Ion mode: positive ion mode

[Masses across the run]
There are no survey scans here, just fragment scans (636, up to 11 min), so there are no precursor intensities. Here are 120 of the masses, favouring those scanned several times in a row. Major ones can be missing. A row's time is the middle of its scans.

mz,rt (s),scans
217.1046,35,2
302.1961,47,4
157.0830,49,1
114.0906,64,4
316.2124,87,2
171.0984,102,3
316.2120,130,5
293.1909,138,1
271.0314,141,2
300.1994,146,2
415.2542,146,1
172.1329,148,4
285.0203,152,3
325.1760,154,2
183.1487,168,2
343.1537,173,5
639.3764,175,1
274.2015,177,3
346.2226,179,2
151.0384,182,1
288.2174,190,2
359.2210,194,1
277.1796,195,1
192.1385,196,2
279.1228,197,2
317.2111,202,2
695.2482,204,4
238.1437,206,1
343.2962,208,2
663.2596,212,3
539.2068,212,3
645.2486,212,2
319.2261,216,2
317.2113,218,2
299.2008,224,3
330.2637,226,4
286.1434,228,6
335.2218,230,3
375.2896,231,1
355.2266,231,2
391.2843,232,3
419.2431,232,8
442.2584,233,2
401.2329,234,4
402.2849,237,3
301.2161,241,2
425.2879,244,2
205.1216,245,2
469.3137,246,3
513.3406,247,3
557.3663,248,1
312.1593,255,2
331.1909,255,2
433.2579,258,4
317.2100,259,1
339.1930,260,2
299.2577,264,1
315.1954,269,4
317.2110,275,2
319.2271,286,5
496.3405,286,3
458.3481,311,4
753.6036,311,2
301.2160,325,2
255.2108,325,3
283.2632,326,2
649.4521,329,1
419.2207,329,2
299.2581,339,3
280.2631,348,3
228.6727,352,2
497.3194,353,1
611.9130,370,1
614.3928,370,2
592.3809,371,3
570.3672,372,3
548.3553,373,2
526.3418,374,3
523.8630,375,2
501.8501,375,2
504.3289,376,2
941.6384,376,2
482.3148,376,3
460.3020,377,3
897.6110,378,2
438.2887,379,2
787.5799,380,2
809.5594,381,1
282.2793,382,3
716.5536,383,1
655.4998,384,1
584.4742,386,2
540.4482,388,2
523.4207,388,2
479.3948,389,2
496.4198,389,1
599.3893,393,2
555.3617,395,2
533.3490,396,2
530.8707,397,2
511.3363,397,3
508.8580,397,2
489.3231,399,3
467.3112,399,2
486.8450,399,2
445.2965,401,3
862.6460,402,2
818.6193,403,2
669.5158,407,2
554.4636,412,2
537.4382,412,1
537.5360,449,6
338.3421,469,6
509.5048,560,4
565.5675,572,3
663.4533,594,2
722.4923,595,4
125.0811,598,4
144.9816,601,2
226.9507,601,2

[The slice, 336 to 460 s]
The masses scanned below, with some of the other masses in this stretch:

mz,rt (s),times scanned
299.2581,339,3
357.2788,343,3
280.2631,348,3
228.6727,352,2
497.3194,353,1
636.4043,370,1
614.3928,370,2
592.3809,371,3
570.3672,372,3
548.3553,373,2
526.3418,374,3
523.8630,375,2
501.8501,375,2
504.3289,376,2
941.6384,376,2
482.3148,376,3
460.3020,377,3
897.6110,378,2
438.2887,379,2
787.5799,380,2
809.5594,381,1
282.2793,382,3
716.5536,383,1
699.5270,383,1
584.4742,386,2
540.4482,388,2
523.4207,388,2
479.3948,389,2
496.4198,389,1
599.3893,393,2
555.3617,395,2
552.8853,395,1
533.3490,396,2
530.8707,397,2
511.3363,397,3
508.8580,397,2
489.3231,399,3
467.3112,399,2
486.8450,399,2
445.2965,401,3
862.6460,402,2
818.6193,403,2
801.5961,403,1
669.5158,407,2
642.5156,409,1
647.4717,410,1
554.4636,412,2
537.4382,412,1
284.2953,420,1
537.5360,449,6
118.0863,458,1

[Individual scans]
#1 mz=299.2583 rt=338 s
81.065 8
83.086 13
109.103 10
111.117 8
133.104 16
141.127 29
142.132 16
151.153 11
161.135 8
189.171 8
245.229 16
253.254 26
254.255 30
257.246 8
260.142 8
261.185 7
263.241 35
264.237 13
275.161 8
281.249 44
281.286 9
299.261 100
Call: Mass differences fit C2H2O to 257.246. By mass alone: 111.117 C8H15+, 83.086 C6H11+.

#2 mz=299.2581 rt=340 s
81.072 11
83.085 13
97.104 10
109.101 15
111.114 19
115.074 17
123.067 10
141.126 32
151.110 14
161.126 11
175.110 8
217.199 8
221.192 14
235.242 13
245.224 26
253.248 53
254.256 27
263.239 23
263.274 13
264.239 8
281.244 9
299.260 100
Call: Mass differences fit CH2O2 + H2O to 235.242. By mass alone: 109.101 C8H13+, 83.085 C6H11+.

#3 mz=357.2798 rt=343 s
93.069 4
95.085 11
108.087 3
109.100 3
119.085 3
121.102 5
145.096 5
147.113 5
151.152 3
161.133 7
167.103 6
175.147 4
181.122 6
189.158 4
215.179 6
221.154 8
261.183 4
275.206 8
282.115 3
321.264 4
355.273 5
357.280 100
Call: The ion is C24H37O2+.

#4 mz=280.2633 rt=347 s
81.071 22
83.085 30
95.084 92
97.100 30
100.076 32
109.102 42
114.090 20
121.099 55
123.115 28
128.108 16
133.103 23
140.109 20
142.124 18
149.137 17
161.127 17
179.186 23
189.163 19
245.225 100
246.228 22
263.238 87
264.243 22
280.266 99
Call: Mass differences fit H2O + NH3 to 245.225. Formula candidates: C18H34NO+ 0.78. If right, neutral C18H33NO, [M+H]+. Under C18H34NO+: assigned ions: 263.238 C18H31O+, 245.225 C18H29+, 142.124 C8H16NO+, 114.090 C6H12NO+, 100.076 C5H10NO+, 95.084 C7H11+, 83.085 C6H11+, 81.071 C6H9+.

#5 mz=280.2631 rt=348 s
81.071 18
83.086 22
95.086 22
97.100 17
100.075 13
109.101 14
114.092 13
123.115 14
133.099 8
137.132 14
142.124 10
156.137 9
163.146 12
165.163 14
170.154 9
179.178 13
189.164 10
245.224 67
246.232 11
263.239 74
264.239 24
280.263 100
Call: The ion is C18H34NO+. This scan alone may not settle the call.

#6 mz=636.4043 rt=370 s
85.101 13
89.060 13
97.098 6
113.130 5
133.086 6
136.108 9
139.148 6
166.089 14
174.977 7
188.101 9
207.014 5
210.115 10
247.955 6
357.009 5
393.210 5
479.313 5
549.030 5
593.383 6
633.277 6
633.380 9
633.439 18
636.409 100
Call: By mass alone: 139.148 C10H19+, 89.060 C4H9O2+, 85.101 C6H13+.

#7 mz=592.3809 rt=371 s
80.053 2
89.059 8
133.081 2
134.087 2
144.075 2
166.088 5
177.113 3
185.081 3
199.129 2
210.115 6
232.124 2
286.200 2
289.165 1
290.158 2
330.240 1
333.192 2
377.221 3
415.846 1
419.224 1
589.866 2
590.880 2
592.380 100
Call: By mass alone: 89.059 C4H9O2+.

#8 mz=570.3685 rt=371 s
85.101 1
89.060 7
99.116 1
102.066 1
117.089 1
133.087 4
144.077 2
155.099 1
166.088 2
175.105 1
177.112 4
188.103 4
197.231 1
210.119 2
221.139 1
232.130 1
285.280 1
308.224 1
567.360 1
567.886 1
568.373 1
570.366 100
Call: By mass alone: 133.087 C6H13O3+, 99.116 C7H15+, 89.060 C4H9O2+, 85.101 C6H13+.

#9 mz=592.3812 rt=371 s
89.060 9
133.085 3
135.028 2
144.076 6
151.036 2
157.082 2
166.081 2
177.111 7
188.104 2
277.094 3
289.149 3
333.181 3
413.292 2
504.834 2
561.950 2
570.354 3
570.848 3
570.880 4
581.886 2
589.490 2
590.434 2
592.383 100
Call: By mass alone: 144.076 C5H10N3O2+, 89.060 C4H9O2+.

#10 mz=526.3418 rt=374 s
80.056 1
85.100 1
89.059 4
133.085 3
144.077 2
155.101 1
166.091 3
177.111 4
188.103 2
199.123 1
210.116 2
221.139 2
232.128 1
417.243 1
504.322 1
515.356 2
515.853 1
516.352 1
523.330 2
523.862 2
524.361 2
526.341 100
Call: By mass alone: 89.059 C4H9O2+, 85.100 C6H13+.

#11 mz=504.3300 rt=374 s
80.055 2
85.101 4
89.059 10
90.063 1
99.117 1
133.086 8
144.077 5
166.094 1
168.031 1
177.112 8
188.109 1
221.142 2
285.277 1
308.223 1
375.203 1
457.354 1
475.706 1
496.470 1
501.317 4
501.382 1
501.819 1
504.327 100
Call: By mass alone: 99.117 C7H15+, 89.059 C4H9O2+, 85.101 C6H13+.

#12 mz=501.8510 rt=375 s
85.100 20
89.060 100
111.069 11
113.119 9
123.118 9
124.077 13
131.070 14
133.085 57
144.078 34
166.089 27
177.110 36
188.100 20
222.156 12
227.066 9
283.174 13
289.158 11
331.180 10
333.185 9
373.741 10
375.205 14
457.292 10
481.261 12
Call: By mass alone: 124.077 C7H10NO+, 89.060 C4H9O2+, 85.100 C6H13+.

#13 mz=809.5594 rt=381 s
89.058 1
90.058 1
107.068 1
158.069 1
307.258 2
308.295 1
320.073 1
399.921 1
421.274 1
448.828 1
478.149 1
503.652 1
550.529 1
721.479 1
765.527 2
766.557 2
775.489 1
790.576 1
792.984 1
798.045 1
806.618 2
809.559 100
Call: Ion formula probably C40H82NaO14+. This ion alone may not settle the call.

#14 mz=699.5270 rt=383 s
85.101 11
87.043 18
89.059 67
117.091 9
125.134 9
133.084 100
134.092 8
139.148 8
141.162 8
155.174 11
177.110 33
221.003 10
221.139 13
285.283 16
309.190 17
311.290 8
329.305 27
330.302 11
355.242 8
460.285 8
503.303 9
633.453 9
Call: Ion formula probably C36H75O12+. This ion alone may not settle the call.

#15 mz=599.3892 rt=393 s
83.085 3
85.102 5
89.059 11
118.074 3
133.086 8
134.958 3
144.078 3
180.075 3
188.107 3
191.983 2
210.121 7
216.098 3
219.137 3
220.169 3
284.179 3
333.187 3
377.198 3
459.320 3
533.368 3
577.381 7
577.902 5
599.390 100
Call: By mass alone: 133.086 C6H13O3+, 89.059 C4H9O2+, 85.102 C6H13+, 83.085 C6H11+.

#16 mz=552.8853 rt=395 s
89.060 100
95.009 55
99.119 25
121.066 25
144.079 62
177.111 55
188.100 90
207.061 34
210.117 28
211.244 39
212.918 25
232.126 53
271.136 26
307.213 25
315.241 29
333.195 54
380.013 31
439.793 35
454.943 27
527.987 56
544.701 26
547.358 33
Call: By mass alone: 121.066 C8H9O+, 89.060 C4H9O2+.

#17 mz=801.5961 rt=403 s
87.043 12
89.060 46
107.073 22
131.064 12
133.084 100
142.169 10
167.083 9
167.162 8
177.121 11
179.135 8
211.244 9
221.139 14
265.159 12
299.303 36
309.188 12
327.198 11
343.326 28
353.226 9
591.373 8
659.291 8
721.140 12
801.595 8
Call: By mass alone: 89.060 C4H9O2+, 87.043 C4H7O2+.

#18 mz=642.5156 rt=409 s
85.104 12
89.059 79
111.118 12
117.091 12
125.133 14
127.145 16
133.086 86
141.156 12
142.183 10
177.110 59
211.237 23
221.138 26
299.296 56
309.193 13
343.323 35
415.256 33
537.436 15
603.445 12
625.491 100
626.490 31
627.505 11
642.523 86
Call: By mass alone: 133.086 C6H13O3+, 125.133 C9H17+, 89.059 C4H9O2+. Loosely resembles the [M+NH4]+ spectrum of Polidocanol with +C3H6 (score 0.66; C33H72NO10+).

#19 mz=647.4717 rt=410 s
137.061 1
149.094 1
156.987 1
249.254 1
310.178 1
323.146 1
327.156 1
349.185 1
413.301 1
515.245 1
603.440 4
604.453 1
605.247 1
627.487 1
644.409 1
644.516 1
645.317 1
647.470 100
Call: Ion formula probably C33H68NaO10+. This ion alone may not settle the call.

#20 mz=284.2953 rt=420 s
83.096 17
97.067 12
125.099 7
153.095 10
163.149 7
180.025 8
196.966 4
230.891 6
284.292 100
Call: Ion formula probably C18H38NO+.

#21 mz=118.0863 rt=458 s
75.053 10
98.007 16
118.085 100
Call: Ion formula probably C5H12NO2+. This scan alone may not settle the call.

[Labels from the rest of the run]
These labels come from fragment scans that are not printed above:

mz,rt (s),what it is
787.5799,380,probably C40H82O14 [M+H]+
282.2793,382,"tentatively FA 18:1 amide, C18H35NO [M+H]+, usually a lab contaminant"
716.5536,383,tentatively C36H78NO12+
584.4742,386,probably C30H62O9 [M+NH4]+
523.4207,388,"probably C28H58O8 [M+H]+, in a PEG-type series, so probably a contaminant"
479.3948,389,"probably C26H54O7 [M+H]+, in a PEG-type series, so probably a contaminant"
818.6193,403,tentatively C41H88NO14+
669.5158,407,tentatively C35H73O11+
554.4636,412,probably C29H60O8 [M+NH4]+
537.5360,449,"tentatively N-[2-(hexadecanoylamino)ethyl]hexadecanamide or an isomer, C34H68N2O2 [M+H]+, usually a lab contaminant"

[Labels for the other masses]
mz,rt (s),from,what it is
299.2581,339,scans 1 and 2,no label
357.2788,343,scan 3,probably C24H37O2+
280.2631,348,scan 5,probably C18H34NO+
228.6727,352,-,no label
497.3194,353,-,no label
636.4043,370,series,"likely a PEG-type polymer or detergent, in a series with steps of C2H4O"
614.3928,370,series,"likely a PEG-type polymer or detergent, in a series with steps of C2H4O"
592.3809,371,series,"likely a PEG-type polymer or detergent, in a series with steps of C2H4O"
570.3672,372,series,"likely a PEG-type polymer or detergent, in a series with steps of C2H4O"
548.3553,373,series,"likely a PEG-type polymer or detergent, in a series with steps of C2H4O"
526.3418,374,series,"likely a PEG-type polymer or detergent, in a series with steps of C2H4O"
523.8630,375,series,"likely a PEG-type polymer or detergent, in a series with steps of C2H4O"
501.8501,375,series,"likely a PEG-type polymer or detergent, in a series with steps of C2H4O"
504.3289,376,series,"likely a PEG-type polymer or detergent, in a series with steps of C2H4O"
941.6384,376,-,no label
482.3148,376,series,"likely a PEG-type polymer or detergent, in a series with steps of C2H4O"
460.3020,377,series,"likely a PEG-type polymer or detergent, in a series with steps of C2H4O"
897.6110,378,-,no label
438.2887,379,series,"likely a PEG-type polymer or detergent, in a series with steps of C2H4O"
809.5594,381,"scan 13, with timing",probably [M+Na]+ of the molecule that gives 787.5799 (C40H82O14)
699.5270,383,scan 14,"tentatively C36H75O12+, in a PEG-type series, so probably a contaminant"
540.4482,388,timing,"probably [M+NH4]+ of the molecule that gives 523.4207 (C28H58O8), in a PEG-type series, so probably a contaminant"
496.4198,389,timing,"probably [M+NH4]+ of the molecule that gives 479.3948 (C26H54O7), in a PEG-type series, so probably a contaminant"
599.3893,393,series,"likely a PEG-type polymer or detergent, in a series with steps of C2H4O"
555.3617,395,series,"likely a PEG-type polymer or detergent, in a series with steps of C2H4O"
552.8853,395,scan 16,no label
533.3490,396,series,"likely a PEG-type polymer or detergent, in a series with steps of C2H4O"
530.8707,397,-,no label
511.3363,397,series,"likely a PEG-type polymer or detergent, in a series with steps of C2H4O"
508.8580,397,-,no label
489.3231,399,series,"likely a PEG-type polymer or detergent, in a series with steps of C2H4O"
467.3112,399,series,"likely a PEG-type polymer or detergent, in a series with steps of C2H4O"
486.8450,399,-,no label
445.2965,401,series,"likely a PEG-type polymer or detergent, in a series with steps of C2H4O"
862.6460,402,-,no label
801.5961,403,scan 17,no label
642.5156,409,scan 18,no label
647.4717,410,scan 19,tentatively C33H68NaO10+
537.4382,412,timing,probably [M+H]+ of the molecule that gives 554.4636 (C29H60O8)
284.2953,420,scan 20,tentatively C18H38NO+
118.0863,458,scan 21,tentatively C5H12NO2+

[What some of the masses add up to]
- At 380 s, 2 masses probably come from one molecule, C40H82O14: 787.5799 [M+H]+ and 809.5594 [M+Na]+.
- At 388 s, 2 masses probably come from one molecule, C28H58O8, in a PEG-type series, so probably a contaminant: 523.4207 [M+H]+ and 540.4482 [M+NH4]+.
- At 389 s, 2 masses probably come from one molecule, C26H54O7, in a PEG-type series, so probably a contaminant: 479.3948 [M+H]+ and 496.4198 [M+NH4]+.
- At 412 s, 2 masses probably come from one molecule, C29H60O8: 554.4636 [M+NH4]+ and 537.4382 [M+H]+.